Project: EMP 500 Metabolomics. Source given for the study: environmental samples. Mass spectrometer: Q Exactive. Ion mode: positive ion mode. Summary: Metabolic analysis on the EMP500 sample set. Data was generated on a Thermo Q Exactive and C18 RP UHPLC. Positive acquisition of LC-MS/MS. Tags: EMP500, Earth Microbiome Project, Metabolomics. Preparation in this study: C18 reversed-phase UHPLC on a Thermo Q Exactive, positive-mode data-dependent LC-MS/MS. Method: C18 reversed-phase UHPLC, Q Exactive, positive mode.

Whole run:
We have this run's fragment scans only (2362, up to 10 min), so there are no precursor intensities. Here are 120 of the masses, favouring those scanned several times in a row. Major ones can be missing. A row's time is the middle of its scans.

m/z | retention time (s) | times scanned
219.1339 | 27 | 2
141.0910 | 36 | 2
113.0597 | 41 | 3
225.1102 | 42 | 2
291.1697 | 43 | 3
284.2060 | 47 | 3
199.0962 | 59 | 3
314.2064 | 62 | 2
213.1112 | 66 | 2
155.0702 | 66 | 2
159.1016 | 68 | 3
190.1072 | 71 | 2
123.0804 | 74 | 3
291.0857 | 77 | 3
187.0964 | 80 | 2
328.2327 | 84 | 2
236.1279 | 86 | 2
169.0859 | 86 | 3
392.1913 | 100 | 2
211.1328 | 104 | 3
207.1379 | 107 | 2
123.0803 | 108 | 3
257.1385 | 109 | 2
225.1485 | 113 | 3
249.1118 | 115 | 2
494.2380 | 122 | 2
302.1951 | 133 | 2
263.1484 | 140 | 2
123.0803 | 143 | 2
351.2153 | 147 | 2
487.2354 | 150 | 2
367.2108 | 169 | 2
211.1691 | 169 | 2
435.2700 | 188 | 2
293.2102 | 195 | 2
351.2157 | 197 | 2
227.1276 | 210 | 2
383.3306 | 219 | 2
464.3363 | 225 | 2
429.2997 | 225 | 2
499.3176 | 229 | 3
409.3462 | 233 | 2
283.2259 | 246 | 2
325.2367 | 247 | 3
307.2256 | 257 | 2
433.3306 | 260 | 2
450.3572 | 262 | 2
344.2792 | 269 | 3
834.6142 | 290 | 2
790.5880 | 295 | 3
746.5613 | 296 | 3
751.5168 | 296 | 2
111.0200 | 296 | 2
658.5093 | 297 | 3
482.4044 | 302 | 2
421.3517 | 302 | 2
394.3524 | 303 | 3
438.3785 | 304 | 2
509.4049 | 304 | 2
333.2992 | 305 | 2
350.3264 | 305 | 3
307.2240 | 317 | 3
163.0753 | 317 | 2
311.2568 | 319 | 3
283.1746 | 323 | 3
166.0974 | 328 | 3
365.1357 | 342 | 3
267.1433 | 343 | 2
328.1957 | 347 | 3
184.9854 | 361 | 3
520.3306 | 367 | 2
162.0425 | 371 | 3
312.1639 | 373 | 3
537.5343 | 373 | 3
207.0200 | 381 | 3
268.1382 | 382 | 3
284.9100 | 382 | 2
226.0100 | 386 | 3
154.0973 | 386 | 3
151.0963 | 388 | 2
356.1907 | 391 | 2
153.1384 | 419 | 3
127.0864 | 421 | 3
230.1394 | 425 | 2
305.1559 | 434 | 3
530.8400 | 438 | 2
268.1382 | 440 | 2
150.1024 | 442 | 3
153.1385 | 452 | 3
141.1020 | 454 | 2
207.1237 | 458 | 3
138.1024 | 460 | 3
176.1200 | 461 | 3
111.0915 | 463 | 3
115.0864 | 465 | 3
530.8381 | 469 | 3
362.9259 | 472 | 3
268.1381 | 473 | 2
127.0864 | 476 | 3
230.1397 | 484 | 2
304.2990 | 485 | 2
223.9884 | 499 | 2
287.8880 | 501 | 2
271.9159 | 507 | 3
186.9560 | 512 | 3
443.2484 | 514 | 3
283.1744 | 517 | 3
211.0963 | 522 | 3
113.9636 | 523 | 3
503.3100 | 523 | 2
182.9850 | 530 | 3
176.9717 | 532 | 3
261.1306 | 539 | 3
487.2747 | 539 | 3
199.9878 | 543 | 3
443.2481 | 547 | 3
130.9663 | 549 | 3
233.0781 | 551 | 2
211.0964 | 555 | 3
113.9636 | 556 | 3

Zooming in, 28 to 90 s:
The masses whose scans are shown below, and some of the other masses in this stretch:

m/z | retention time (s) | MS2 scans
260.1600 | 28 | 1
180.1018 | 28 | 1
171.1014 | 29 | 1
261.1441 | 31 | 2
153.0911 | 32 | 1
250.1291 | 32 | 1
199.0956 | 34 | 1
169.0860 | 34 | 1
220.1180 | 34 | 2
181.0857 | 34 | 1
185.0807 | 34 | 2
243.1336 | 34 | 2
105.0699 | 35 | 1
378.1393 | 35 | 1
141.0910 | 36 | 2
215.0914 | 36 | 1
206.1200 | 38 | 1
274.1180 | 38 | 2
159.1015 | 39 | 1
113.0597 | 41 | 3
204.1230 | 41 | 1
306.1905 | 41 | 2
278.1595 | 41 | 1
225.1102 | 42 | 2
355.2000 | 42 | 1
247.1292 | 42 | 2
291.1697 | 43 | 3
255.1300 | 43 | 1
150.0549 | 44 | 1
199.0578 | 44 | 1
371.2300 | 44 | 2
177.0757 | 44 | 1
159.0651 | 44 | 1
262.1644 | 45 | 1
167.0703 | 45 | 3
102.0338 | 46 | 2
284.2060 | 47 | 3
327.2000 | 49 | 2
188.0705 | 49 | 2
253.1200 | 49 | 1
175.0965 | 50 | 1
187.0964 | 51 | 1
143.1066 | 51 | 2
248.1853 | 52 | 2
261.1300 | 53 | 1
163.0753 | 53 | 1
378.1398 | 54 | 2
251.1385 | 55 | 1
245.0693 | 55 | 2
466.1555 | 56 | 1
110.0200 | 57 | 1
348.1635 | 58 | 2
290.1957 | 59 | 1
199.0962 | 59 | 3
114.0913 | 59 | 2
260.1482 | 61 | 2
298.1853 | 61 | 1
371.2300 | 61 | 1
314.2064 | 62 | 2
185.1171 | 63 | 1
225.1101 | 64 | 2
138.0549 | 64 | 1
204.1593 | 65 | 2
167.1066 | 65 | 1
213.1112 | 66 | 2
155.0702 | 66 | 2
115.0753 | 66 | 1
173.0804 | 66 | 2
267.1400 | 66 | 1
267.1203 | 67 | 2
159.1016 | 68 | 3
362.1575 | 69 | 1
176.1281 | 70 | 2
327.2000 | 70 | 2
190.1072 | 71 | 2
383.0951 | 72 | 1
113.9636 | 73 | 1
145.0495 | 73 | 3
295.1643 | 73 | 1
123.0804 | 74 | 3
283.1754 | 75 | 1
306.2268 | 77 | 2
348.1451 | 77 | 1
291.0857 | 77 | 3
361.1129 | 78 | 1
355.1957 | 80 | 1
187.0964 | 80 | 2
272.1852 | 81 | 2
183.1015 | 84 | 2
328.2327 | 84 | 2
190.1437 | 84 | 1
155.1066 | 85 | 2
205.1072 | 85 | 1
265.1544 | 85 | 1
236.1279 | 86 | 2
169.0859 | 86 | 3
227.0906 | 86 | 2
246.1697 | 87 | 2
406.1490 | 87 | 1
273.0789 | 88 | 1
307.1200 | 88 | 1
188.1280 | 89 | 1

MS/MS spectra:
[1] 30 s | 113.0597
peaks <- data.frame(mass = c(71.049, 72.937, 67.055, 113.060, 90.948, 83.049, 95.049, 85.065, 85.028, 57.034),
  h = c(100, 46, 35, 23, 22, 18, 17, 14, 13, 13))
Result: Likely formula C6H8O2 ([M+H]+, ion C6H9O2+). A better scan would help confirm this.
Fragment ions:
- 57.034: C3H5O+ (C3H4O lost)
- 67.055: C5H7+ (CH2O2 lost)
- 71.049: C4H7O+ (C2H2O lost)
- 83.049: C5H7O+ (CH2O lost)
- 85.028: C4H5O2+ (C2H4 lost)
- 85.065: C5H9O+ (CO lost)
- 95.049: C6H7O+ (H2O lost)
- 113.060: precursor

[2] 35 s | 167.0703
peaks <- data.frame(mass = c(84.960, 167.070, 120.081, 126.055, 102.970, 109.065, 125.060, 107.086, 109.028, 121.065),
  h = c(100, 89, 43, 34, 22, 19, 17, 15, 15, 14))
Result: Mass differences fit C2H2O to 125.060, CH2O2 to 121.065. Small ions: 126.055 C6H8NO2+, 125.060 C7H9O2+, 121.065 C8H9O+, 109.065 C7H9O+, 109.028 C6H5O2+, 107.086 C8H11+.

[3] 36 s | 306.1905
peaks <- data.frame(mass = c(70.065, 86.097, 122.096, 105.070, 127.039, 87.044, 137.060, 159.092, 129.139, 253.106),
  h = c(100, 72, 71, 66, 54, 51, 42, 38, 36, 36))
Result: Tentative composition C14H28NO6+.
Fragment ions:
- 70.065: C4H8N+
- 86.097: C5H12N+
- 87.044: C4H7O2+
- 105.070: C8H9+
- 122.096: C8H12N+
- 127.039: C6H7O3+
- 137.060: C8H9O2+
Chance of each structure for C14H27NO6 [M+H]+:
- amiprilose, CN(C)CCCOC1C(C(O)CO)OC2OC(C)(C)OC21 0.35
- something else 0.65

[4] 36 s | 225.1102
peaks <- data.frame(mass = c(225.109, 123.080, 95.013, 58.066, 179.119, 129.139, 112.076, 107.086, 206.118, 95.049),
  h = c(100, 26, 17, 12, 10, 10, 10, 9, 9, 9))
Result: Small ions: 123.080 C8H11O+, 107.086 C8H11+, 95.049 C6H7O+, 95.013 C5H3O2+, 58.066 C3H8N+.

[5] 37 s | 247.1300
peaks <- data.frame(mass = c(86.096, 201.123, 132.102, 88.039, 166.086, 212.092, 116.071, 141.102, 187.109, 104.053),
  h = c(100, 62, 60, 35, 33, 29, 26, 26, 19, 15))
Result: Mass differences fit C2H4O2 to 187.109. Small ions: 141.102 C7H13N2O+, 132.102 C6H14NO2+, 116.071 C5H10NO2+, 88.039 C3H6NO2+, 86.096 C5H12N+. Commonly read as 86.096 (leucine or isoleucine immonium), though other structures fit.

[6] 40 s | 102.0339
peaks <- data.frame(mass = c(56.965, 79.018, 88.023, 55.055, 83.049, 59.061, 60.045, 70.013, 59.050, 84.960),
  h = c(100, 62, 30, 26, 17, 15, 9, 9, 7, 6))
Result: No annotation.

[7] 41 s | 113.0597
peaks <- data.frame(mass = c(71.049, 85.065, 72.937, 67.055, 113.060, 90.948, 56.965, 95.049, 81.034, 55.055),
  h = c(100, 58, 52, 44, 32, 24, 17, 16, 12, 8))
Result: Likely formula C6H8O2 ([M+H]+, ion C6H9O2+).
Fragment ions:
- 55.055: C4H7+ (C2H2O2 lost)
- 67.055: C5H7+ (CH2O2 lost)
- 71.049: C4H7O+ (C2H2O lost)
- 81.034: C5H5O+ (CH4O lost)
- 85.065: C5H9O+ (CO lost)
- 95.049: C6H7O+ (H2O lost)
- 113.060: precursor

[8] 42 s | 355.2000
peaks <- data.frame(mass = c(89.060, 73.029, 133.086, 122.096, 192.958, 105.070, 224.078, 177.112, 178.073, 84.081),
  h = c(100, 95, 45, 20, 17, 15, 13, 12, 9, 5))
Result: Small ions: 133.086 C6H13O3+, 122.096 C8H12N+, 105.070 C8H9+, 89.060 C4H9O2+, 84.081 C5H10N+, 73.029 C3H5O2+. Commonly read as 133.086 (polyethylene glycol unit), 89.060 (polyethylene glycol unit), though other structures fit.

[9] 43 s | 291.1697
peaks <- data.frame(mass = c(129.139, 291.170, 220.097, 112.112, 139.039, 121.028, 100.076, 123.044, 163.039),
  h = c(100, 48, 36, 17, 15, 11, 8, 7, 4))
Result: Likely formula C16H22N2O3 ([M+H]+, ion C16H23N2O3+).
Fragment ions:
- 100.076: C5H10NO+ (C11H13NO2 lost)
- 112.112: C7H14N+ (C9H9NO3 lost)
- 121.028: C7H5O2+ (C9H18N2O lost)
- 123.044: C7H7O2+ (C9H16N2O lost)
- 129.139: C7H17N2+ (C9H6O3 lost)
- 139.039: C7H7O3+ (C9H16N2 lost)
- 163.039: C9H7O3+ (C7H16N2 lost)
- 220.097: C12H14NO3+ (C4H9N lost)
- 291.170: precursor

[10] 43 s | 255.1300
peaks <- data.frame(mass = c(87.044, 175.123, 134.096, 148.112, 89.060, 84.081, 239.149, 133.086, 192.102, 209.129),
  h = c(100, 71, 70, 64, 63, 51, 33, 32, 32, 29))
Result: Likely formula C10H20N2O4 ([M+Na]+, ion C10H20N2NaO4+). A better scan would help confirm this.
Fragment ions:
- 84.081: C5H10N+ (C5H10NNaO4 lost)
- 87.044: C4H7O2+ (C6H13N2NaO2 lost)
- 89.060: C4H9O2+ (C6H11N2NaO2 lost)
- 133.086: C6H13O3+ (C4H7N2NaO lost)
- 134.096: C9H12N+

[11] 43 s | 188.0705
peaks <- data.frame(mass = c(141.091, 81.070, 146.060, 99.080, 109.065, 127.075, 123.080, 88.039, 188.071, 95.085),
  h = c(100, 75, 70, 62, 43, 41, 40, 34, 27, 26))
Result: The ion is C11H10NO2+. Much of the strong signal is not assigned to this ion.

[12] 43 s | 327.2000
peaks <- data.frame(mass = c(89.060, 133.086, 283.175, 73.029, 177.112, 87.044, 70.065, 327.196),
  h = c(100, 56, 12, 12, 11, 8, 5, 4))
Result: [M+H]+ of C14H30O8, probably heptaethylene glycol, OCCOCCOCCOCCOCCOCCOCCO. Class: Organooxygen compounds.
Fragment ions:
- 73.029: C3H5O2+
- 87.044: C4H7O2+
- 89.060: C4H9O2+ from *CCOCCO
- 133.086: C6H13O3+ from *CCOCCOCCO
- 177.112: C8H17O4+ from *CCOCCOCCOCCO
- 283.175: C12H27O7+ (C2H4O lost)
Chance of each structure for C14H30O8 [M+H]+:
- heptaethylene glycol, OCCOCCOCCOCCOCCOCCOCCO 0.74
- something else 0.26

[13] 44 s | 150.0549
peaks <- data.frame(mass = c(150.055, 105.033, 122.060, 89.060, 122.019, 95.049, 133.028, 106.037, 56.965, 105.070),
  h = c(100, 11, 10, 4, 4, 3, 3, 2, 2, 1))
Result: Likely formula C8H7NO2 ([M+H]+, ion C8H8NO2+).
Fragment ions:
- 95.049: C6H7O+ (C2HNO lost)
- 105.033: C7H5O+ (CH3NO lost)
- 122.060: C7H8NO+ (CO lost)
- 133.028: C8H5O2+ (NH3 lost)
- 150.055: precursor
Chance of each structure for C8H7NO2 [M+H]+:
- 3,7a-dihydro-2H-isoindole-1,7-dione, O=C1C=CC=C2CNC(=O)C12 0.05
- 5-Hydroxyoxindole, O=C1Cc2cc(O)ccc2N1 0.04
- 4H-1,2-benzoxazin-3-one, O=C1Cc2ccccc2ON1 0.03
- something else 0.88

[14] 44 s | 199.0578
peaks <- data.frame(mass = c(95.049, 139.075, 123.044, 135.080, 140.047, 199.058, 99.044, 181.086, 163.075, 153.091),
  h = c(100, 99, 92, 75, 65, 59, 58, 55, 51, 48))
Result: Likely formula C7H12O5 ([M+Na]+, ion C7H12NaO5+). This ion alone may not settle the call.
Fragment ions:
- 95.049: C6H7O+
- 99.044: C5H7O2+ (C2H5NaO3 lost)
- 123.044: C7H7O2+
- 140.047: C7H8O3+•
- 199.058: precursor

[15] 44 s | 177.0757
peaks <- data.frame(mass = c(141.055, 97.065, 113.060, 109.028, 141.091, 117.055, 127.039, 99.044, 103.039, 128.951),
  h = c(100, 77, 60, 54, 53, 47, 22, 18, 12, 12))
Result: Appears at about the same time as scan 14, and the two masses fit one molecule, C7H12O5, as [M+Na]+ there and [M+H]+ here. The ion is then C7H13O5+.
Fragment ions:
- 97.065: C6H9O+ (CH4O4 lost)
- 99.044: C5H7O2+ (C2H6O3 lost)
- 103.039: C4H7O3+ (C3H6O2 lost)
- 109.028: C6H5O2+
- 113.060: C6H9O2+ (CH2O2 + H2O lost)
- 117.055: C5H9O3+ (C2H4O2 lost)
- 127.039: C6H7O3+
- 141.055: C7H9O3+ (2 H2O lost)
Chance of each structure for C7H12O5 [M+H]+:
- 3-Hydroxy-5-methoxy-3-methyl-5-oxopentanoic acid, COC(=O)CC(C)(O)CC(=O)O 0.32
- something else 0.68

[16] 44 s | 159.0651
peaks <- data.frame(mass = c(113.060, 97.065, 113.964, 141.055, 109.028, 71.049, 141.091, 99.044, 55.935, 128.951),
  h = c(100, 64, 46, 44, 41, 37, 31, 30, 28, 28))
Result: Likely formula C7H10O4 ([M+H]+, ion C7H11O4+).
Fragment ions:
- 71.049: C4H7O+ (C3H4O3 lost)
- 97.065: C6H9O+ (CH2O3 lost)
- 99.044: C5H7O2+ (C2H4O2 lost)
- 109.028: C6H5O2+
- 113.060: C6H9O2+ (CH2O2 lost)
- 141.055: C7H9O3+ (H2O lost)

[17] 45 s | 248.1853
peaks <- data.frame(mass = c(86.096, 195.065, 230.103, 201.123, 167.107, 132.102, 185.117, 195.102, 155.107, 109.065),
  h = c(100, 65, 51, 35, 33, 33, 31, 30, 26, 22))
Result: Tentative composition C12H26NO4+.
Fragment ions:
- 86.096: C5H12N+ (C7H14O4 lost)
- 109.065: C7H9O+
- 132.102: C6H14NO2+ (C6H12O2 lost)
- 155.107: C9H15O2+
- 167.107: C10H15O2+
- 185.117: C10H17O3+

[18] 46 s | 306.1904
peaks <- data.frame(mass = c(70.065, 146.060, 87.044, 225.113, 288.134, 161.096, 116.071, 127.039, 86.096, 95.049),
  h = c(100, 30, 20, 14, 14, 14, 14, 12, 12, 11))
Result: Tentative composition C14H28NO6+.
Fragment ions:
- 70.065: C4H8N+
- 86.096: C5H12N+
- 87.044: C4H7O2+
- 95.049: C6H7O+
- 116.071: C5H10NO2+ (C9H18O4 lost)
- 127.039: C6H7O3+
- 146.060: C9H8NO+
- 161.096: C11H13O+
- 225.113: C12H17O4+

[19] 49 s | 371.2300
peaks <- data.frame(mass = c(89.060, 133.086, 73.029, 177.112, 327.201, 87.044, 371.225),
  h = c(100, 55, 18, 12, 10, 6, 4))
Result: Likely Octaethylene glycol, OCCOCCOCCOCCOCCOCCOCCOCCO or a close isomer (C16H34O9, [M+H]+).
Fragment ions:
- 73.029: C3H5O2+
- 87.044: C4H7O2+
- 89.060: C4H9O2+
- 133.086: C6H13O3+
- 177.112: C8H17O4+ (C8H18O5 lost)
- 327.201: C14H31O8+ (C2H4O lost)
- 371.225: precursor
Chance of each structure for C16H34O9 [M+H]+:
- Octaethylene glycol, OCCOCCOCCOCCOCCOCCOCCOCCO 0.46
- something else 0.54

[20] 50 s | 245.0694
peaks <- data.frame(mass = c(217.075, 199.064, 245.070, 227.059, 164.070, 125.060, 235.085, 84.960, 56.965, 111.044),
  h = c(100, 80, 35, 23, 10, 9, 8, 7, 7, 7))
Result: Mass differences fit H2O to 227.059, CO to 217.075, CH2O2 to 199.064. Small ions: 125.060 C7H9O2+, 111.044 C6H7O2+.

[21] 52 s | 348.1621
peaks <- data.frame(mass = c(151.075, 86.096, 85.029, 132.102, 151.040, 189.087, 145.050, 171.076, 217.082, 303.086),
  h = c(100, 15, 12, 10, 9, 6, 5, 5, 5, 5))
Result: Small ions: 145.050 C6H9O4+, 132.102 C6H14NO2+, 86.096 C5H12N+, 85.029 C4H5O2+. Formula candidates: C19H26NO3S+, score 0.41; C13H27NNaO8+, score 0.08.

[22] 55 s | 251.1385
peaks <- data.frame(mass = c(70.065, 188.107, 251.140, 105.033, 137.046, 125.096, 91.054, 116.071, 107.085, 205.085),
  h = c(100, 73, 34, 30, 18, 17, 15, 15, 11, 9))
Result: Likely formula C13H18N2O3 ([M+H]+, ion C13H19N2O3+). Class: Carboxylic acids and derivatives.
Fragment ions:
- 70.065: C4H8N+ (C9H11NO3 lost)
- 91.054: C7H7+ (C6H12N2O3 lost)
- 105.033: C7H5O+ (C6H14N2O2 lost)
- 107.085: C8H11+ (C5H8N2O3 lost)
- 116.071: C5H10NO2+ (C8H9NO lost)
- 125.096: C8H13O+ (C5H6N2O2 lost)
- 188.107: C12H14NO+ (CH5NO2 lost)
- 251.140: precursor
Chance of each structure for C13H18N2O3 [M+H]+:
- 2-amino-5-[(2-phenylacetyl)amino]pentanoic acid, NC(CCCNC(=O)Cc1ccccc1)C(=O)O (in silico) 0.14
- 2-amino-6-(phenylformamido)hexanoic acid, NC(CCCCNC(=O)c1ccccc1)C(=O)O 0.13
- something else 0.73

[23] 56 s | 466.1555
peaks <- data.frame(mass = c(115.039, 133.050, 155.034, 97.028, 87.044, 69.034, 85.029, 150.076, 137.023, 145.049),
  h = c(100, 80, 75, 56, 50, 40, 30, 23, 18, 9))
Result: The ion is C18H28NO13+.
Fragment ions:
- 69.034: C4H5O+
- 85.029: C4H5O2+
- 87.044: C4H7O2+
- 97.028: C5H5O2+
- 115.039: C5H7O3+
- 133.050: C5H9O4+
- 137.023: C7H5O3+
- 145.049: C6H9O4+
- 150.076: C5H12NO4+
- 155.034: C7H7O4+

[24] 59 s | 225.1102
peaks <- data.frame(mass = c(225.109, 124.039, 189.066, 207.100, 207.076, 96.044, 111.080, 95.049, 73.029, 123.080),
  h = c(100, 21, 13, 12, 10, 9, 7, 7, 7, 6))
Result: Tentative composition C10H18NaO4+. A better scan would help confirm this.
Fragment ions:
- 73.029: C3H5O2+ (C7H13NaO2 lost)
- 95.049: C6H7O+
- 111.080: C7H11O+ (C3H7NaO3 lost)
- 123.080: C8H11O+
- 207.100: C10H16NaO3+ (H2O lost)
- 225.109: precursor

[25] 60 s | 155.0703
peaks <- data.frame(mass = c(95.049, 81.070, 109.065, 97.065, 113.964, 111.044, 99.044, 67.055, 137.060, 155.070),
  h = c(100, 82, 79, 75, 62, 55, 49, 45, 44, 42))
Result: Likely formula C8H10O3 ([M+H]+, ion C8H11O3+).
Fragment ions:
- 67.055: C5H7+ (C3H4O3 lost)
- 81.070: C6H9+ (C2H2O3 lost)
- 95.049: C6H7O+ (C2H4O2 lost)
- 97.065: C6H9O+ (C2H2O2 lost)
- 99.044: C5H7O2+ (C3H4O lost)
- 109.065: C7H9O+ (CH2O2 lost)
- 111.044: C6H7O2+ (C2H4O lost)
- 137.060: C8H9O2+ (H2O lost)
- 155.070: precursor

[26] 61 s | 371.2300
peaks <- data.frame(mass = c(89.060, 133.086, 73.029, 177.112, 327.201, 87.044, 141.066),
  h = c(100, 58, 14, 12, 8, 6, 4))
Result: Likely Octaethylene glycol, OCCOCCOCCOCCOCCOCCOCCOCCO or a close isomer (C16H34O9, [M+H]+).
Fragment ions:
- 73.029: C3H5O2+
- 87.044: C4H7O2+
- 89.060: C4H9O2+
- 133.086: C6H13O3+
- 177.112: C8H17O4+ (C8H18O5 lost)
- 327.201: C14H31O8+ (C2H4O lost)
Chance of each structure for C16H34O9 [M+H]+:
- Octaethylene glycol, OCCOCCOCCOCCOCCOCCOCCOCCO 0.46
- something else 0.54

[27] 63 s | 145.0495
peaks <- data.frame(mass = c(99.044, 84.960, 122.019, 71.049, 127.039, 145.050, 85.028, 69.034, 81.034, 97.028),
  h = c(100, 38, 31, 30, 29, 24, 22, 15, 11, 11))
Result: Tentative composition C6H9O4+.
Fragment ions:
- 69.034: C4H5O+ (C2H4O3 lost)
- 71.049: C4H7O+ (C2H2O3 lost)
- 81.034: C5H5O+ (CH2O2 + H2O lost)
- 85.028: C4H5O2+ (C2H4O2 lost)
- 97.028: C5H5O2+ (CH4O2 lost)
- 99.044: C5H7O2+ (CH2O2 lost)
- 127.039: C6H7O3+ (H2O lost)
- 145.050: precursor

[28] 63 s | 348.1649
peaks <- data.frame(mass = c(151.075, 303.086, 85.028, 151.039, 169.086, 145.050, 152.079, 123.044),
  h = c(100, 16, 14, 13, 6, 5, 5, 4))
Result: Likely COc1cc(CCO)ccc1OC1OC(CO)C(O)C(O)C1O or a close isomer (C15H22O8, [M+NH4]+).
Fragment ions:
- 85.028: C4H5O2+
- 123.044: C7H7O2+
- 145.050: C6H9O4+
- 151.039: C8H7O3+
- 151.075: C9H11O2+ (C6H15NO6 lost)
- 169.086: C9H13O3+ (C6H13NO5 lost)
Chance of each structure for C15H22O8 [M+NH4]+:
- COc1cc(CCO)ccc1OC1OC(CO)C(O)C(O)C1O 0.12
- COc1cc(CCOC2OC(CO)C(O)C(O)C2O)ccc1O 0.08
- COc1ccc(CCO)cc1OC1OC(CO)C(O)C(O)C1O (in silico) 0.03
- something else 0.77

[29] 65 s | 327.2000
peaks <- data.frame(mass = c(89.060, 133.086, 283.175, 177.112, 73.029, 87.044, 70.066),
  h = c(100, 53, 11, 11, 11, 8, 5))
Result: [M+H]+ of C14H30O8, probably heptaethylene glycol, OCCOCCOCCOCCOCCOCCOCCO. Class: Organooxygen compounds.
Fragment ions:
- 73.029: C3H5O2+
- 87.044: C4H7O2+
- 89.060: C4H9O2+ from *CCOCCO
- 133.086: C6H13O3+ from *CCOCCOCCO
- 177.112: C8H17O4+ from *CCOCCOCCOCCO
- 283.175: C12H27O7+ (C2H4O lost)
Chance of each structure for C14H30O8 [M+H]+:
- heptaethylene glycol, OCCOCCOCCOCCOCCOCCOCCO 0.73
- something else 0.27

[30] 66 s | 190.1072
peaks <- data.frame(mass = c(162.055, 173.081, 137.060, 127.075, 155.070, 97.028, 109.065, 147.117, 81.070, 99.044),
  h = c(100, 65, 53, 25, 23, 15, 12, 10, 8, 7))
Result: Likely formula C8H12O4 ([M+NH4]+, ion C8H16NO4+).
Fragment ions:
- 81.070: C6H9+ (C2H7NO4 lost)
- 97.028: C5H5O2+
- 99.044: C5H7O2+ (C3H9NO2 lost)
- 109.065: C7H9O+
- 127.075: C7H11O2+ (CH5NO2 lost)
- 137.060: C8H9O2+ (2 H2O + NH3 lost)
- 155.070: C8H11O3+ (H2O + NH3 lost)
- 173.081: C8H13O4+ (NH3 lost)

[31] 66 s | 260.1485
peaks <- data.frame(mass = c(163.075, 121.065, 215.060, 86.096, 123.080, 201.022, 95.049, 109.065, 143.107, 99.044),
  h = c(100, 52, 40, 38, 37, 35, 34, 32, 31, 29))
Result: Tentative composition C12H22NO5+.
Fragment ions:
- 86.096: C5H12N+ (C7H10O5 lost)
- 95.049: C6H7O+ (C6H15NO4 lost)
- 99.044: C5H7O2+ (C7H15NO3 lost)
- 109.065: C7H9O+ (C5H13NO4 lost)
- 121.065: C8H9O+
- 123.080: C8H11O+ (C4H11NO4 lost)
- 143.107: C8H15O2+ (C4H7NO3 lost)
- 163.075: C10H11O2+

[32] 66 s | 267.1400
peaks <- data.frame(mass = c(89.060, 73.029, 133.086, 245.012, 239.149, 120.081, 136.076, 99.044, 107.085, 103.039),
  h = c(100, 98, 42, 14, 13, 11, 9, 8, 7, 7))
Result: Small ions: 107.085 C8H11+, 99.044 C5H7O2+, 89.060 C4H9O2+, 73.029 C3H5O2+. Commonly read as 89.060 (polyethylene glycol unit), though other structures fit.

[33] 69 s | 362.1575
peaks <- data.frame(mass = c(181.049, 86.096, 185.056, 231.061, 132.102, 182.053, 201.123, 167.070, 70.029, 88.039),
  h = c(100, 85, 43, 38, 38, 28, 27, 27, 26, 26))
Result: Likely formula C14H23N3O8 ([M+H]+, ion C14H24N3O8+).
Fragment ions:
- 70.029: C3H4NO+
- 86.096: C5H12N+
- 88.039: C3H6NO2+
- 132.102: C6H14NO2+
- 167.070: C9H11O3+ (C5H13N3O5 lost)
- 181.049: C9H9O4+ (C5H15N3O4 lost)
- 185.056: C7H9N2O4+ (C7H15NO4 lost)
- 201.123: C9H17N2O3+ (C5H7NO5 lost)
- 231.061: C8H11N2O6+ (C6H13NO2 lost)
Chance of each structure for C14H23N3O8 [M+H]+:
- Asp-Asp-Leu, CC(C)CC(NC(=O)C(CC(=O)O)NC(=O)C(N)CC(=O)O)C(=O)O 0.08
- Asp-Asp-Ile, CCC(C)C(NC(=O)C(CC(=O)O)NC(=O)C(N)CC(=O)O)C(=O)O 0.07
- something else 0.85

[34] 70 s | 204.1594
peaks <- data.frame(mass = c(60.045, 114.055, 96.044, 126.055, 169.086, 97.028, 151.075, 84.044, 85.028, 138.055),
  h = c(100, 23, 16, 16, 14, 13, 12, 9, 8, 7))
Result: Likely formula C10H21NO3 ([M+H]+, ion C10H22NO3+).
Fragment ions:
- 60.045: C2H6NO+ (C8H16O2 lost)
- 84.044: C4H6NO+
- 85.028: C4H5O2+
- 96.044: C5H6NO+
- 97.028: C5H5O2+
Chance of each structure for C10H21NO3 [M+H]+:
- CCCCCC(C)NC(CO)C(=O)O 0.08
- something else 0.92

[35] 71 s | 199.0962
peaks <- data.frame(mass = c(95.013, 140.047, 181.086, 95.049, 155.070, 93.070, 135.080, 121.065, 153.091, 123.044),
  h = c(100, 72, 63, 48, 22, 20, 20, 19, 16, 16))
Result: Likely formula C10H14O4 ([M+H]+, ion C10H15O4+). A better scan would help confirm this.
Fragment ions:
- 93.070: C7H9+ (C3H6O4 lost)
- 95.013: C5H3O2+ (C5H12O2 lost)
- 95.049: C6H7O+ (C4H8O3 lost)
- 121.065: C8H9O+ (C2H6O3 lost)
- 123.044: C7H7O2+ (C3H8O2 lost)
- 135.080: C9H11O+ (CH2O2 + H2O lost)
- 140.047: C7H8O3+•
- 153.091: C9H13O2+ (CH2O2 lost)
- 155.070: C8H11O3+ (C2H4O lost)
- 181.086: C10H13O3+ (H2O lost)

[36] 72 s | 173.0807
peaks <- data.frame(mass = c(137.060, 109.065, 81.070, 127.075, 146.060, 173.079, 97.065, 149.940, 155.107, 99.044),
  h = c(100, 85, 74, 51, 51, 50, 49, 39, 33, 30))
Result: Mass differences fit 2 H2O to 137.060, CH2O2 to 127.075, CH2O2 + H2O to 109.065. Formula candidates: C8H13O4+, score 0.90. If C8H13O4+: peaks explained: 137.060 C8H9O2+, 127.075 C7H11O2+, 109.065 C7H9O+, 99.044 C5H7O2+, 97.065 C6H9O+, 81.070 C6H9+. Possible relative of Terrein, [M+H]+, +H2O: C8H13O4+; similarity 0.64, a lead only.

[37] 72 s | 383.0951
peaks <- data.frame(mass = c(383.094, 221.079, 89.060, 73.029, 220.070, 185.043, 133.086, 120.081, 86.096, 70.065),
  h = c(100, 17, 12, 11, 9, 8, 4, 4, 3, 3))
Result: Small ions: 133.086 C6H13O3+, 120.081 C8H10N+, 89.060 C4H9O2+, 86.096 C5H12N+, 73.029 C3H5O2+, 70.065 C4H8N+. Commonly read as 133.086 (polyethylene glycol unit), 120.081 (phenylalanine immonium), 89.060 (polyethylene glycol unit), though other structures fit. Formula candidates: C11H20N4O9P+, score 0.14.

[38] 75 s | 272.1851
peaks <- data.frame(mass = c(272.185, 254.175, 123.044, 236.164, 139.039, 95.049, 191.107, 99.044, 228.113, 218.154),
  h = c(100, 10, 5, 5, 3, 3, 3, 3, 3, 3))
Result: Tentative composition C14H26NO4+.
Fragment ions:
- 95.049: C6H7O+ (C8H19NO3 lost)
- 99.044: C5H7O2+ (C9H19NO2 lost)
- 123.044: C7H7O2+
- 139.039: C7H7O3+
- 191.107: C12H15O2+
- 218.154: C14H20NO+ (3 H2O lost)
- 236.164: C14H22NO2+ (2 H2O lost)
- 254.175: C14H24NO3+ (H2O lost)
- 272.185: precursor

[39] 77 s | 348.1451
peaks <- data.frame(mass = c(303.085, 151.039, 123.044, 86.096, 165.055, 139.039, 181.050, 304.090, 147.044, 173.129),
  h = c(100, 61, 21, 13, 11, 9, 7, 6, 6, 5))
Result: Likely formula C18H21NO6 ([M+H]+, ion C18H22NO6+).
Fragment ions:
- 86.096: C5H12N+
- 123.044: C7H7O2+
- 139.039: C7H7O3+
- 147.044: C9H7O2+
- 151.039: C8H7O3+ (C10H15NO3 lost)
- 165.055: C9H9O3+ (C9H13NO3 lost)
- 181.050: C9H9O4+ (C9H13NO2 lost)
- 303.085: C16H15O6+ (C2H7N lost)

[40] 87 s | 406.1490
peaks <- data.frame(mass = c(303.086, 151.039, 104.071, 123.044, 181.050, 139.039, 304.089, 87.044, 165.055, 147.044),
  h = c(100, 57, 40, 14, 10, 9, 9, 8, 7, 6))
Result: Likely formula C20H23NO8 ([M+H]+, ion C20H24NO8+).
Fragment ions:
- 87.044: C4H7O2+
- 104.071: C4H10NO2+
- 123.044: C7H7O2+
- 139.039: C7H7O3+
- 147.044: C9H7O2+
- 151.039: C8H7O3+
- 165.055: C9H9O3+
- 181.050: C9H9O4+
- 303.086: C16H15O6+ (C4H9NO2 lost)
Chance of each structure for C20H23NO8 [M+H]+:
- O=C(O)CCCNCc1c(O)cc(O)c2c1OC(c1ccc(O)c(O)c1)C(O)C2 (in silico) 0.20
- something else 0.80

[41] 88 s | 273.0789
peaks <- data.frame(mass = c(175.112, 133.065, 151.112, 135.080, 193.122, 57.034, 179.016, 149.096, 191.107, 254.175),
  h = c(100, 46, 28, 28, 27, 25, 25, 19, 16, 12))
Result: Likely formula C12H16O5S ([M+H]+, ion C12H17O5S+).
Fragment ions:
- 57.034: C3H5O+
- 133.065: C9H9O+ (C3H8O4S lost)
- 135.080: C9H11O+ (C3H6O4S lost)
- 149.096: C10H13O+ (C2H4O4S lost)
- 151.112: C10H15O+ (C2H2O4S lost)
- 175.112: C12H15O+ (H2O4S lost)
- 179.016: C9H7O2S+
- 191.107: C12H15O2+ (H2O3S lost)
- 193.122: C12H17O2+ (SO3 lost)

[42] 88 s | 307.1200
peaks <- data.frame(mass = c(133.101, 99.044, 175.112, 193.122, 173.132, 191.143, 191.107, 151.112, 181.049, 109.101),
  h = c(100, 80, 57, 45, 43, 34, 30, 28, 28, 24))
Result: Formula candidates: C16H20ClN2O2+, score 0.73; C13H23O6S+, score 0.09. Top candidate: [M+H]+ of C16H19ClN2O2. If C16H20ClN2O2+: fragment formulas: 193.122 C12H17O2+, 191.143 C13H19O+, 191.107 C12H15O2+, 175.112 C12H15O+, 173.132 C13H17+, 151.112 C10H15O+, 133.101 C10H13+, 109.101 C8H13+, 99.044 C5H7O2+.

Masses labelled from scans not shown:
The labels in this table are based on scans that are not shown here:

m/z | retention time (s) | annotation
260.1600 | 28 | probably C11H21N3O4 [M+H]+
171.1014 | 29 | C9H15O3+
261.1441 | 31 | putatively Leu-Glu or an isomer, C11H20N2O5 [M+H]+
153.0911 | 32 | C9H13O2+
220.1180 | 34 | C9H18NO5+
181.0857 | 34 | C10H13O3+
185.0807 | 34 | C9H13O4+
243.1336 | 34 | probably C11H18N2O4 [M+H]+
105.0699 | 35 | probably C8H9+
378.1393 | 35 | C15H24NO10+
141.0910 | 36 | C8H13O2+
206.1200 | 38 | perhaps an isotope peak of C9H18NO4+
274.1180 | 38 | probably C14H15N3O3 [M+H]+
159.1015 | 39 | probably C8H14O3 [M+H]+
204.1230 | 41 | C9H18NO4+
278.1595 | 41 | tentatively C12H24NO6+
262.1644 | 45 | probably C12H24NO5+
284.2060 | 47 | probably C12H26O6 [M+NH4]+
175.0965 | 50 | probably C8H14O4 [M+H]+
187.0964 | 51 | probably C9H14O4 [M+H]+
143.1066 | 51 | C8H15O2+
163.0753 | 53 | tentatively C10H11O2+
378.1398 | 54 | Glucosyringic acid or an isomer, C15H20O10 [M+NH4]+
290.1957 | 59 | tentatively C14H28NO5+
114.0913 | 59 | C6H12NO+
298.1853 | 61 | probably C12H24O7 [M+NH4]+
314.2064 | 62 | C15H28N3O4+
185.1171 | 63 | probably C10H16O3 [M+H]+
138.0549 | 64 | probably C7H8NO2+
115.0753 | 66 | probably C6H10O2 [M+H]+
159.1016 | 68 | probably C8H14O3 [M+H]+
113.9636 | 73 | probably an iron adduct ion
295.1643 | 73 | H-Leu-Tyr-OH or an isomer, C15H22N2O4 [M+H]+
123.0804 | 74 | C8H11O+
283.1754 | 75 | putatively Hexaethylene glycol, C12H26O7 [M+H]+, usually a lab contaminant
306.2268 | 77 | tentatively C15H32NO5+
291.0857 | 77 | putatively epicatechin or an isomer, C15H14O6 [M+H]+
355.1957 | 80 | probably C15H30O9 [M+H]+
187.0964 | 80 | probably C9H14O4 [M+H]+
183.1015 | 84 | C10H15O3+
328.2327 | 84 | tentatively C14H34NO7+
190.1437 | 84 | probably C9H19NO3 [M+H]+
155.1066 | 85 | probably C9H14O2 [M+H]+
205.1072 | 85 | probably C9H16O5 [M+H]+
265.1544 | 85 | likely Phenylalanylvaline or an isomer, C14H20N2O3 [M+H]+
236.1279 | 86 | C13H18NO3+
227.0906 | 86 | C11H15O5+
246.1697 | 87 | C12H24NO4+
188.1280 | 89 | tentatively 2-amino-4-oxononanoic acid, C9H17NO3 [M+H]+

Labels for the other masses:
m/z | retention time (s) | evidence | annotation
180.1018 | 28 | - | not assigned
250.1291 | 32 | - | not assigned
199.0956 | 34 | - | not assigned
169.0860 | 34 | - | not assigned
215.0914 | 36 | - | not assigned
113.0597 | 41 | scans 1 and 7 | probably C6H8O2 [M+H]+
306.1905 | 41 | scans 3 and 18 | tentatively C14H28NO6+
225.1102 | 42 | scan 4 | not assigned
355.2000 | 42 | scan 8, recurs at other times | not assigned (perhaps background, or a peak's tail)
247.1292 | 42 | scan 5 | not assigned
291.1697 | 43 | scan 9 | probably C16H22N2O3 [M+H]+
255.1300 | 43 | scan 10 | probably C10H20N2O4 [M+Na]+
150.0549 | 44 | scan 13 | probably C8H7NO2 [M+H]+
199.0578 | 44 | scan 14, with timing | probably [M+Na]+ of the molecule that gives 177.0757 (C7H12O5)
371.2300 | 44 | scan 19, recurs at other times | likely Octaethylene glycol or an isomer, C16H34O9 [M+H]+, usually a lab contaminant (perhaps background, or a peak's tail)
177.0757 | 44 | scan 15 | probably C7H12O5 [M+H]+
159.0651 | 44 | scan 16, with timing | probably [M+H-H2O]+ of the molecule that gives 177.0757 (C7H12O5)
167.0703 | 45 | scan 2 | not assigned
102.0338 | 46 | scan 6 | not assigned
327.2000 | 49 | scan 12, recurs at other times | likely heptaethylene glycol, C14H30O8 [M+H]+, usually a lab contaminant (perhaps background, or a peak's tail)
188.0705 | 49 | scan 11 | probably C11H10NO2+ (the spectrum may be mixed)
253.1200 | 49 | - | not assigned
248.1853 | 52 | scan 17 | tentatively C12H26NO4+
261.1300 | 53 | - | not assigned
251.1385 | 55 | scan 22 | probably C13H18N2O3 [M+H]+
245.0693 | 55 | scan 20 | not assigned
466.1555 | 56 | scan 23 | C18H28NO13+
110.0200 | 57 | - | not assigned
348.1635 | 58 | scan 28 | likely COc1cc(CCO)ccc1OC1OC(CO)C(O)C(O)C1O or an isomer, C15H22O8 [M+NH4]+
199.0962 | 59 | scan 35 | probably C10H14O4 [M+H]+
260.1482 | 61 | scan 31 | tentatively C12H22NO5+
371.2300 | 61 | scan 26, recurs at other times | likely Octaethylene glycol or an isomer, C16H34O9 [M+H]+, usually a lab contaminant (perhaps background, or a peak's tail)
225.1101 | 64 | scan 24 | tentatively C10H18NaO4+
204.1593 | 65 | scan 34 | probably C10H21NO3 [M+H]+
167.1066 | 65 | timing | probably [M+H-H2O]+ of the molecule that gives 185.1171 (C10H16O3)
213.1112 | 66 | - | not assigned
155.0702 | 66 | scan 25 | probably C8H10O3 [M+H]+
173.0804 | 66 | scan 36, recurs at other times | not assigned (perhaps background, or a peak's tail)
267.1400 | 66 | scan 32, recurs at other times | not assigned (perhaps background, or a peak's tail)
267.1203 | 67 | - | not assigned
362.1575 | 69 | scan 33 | probably C14H23N3O8 [M+H]+
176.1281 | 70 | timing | probably [M+NH4]+ of the molecule that gives 159.1016 (C8H14O3)
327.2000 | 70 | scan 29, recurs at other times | likely heptaethylene glycol, C14H30O8 [M+H]+, usually a lab contaminant (perhaps background, or a peak's tail)
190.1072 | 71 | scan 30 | probably C8H12O4 [M+NH4]+
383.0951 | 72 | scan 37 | not assigned
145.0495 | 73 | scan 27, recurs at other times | tentatively C6H9O4+ (perhaps background, or a peak's tail)
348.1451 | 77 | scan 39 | probably C18H21NO6 [M+H]+
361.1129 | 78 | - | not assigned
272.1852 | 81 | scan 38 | tentatively C14H26NO4+
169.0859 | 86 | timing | probably [M+H-2H2O]+ of the molecule that gives 205.1072 (C9H16O5)
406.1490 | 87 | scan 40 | probably C20H23NO8 [M+H]+
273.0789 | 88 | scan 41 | probably C12H16O5S [M+H]+
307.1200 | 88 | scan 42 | not assigned

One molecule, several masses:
- At 44 s, 3 masses probably come from one molecule, C7H12O5: 177.0757 [M+H]+, 199.0578 [M+Na]+ and 159.0651 [M+H-H2O]+.
- At 63 s, 2 masses probably come from one molecule, C10H16O3: 185.1171 [M+H]+ and 167.1066 [M+H-H2O]+.
- At 68 s, 2 masses probably come from one molecule, C8H14O3: 159.1016 [M+H]+ and 176.1281 [M+NH4]+.
- At 85 s, 2 masses probably come from one molecule, C9H16O5: 205.1072 [M+H]+ and 169.0859 [M+H-2H2O]+.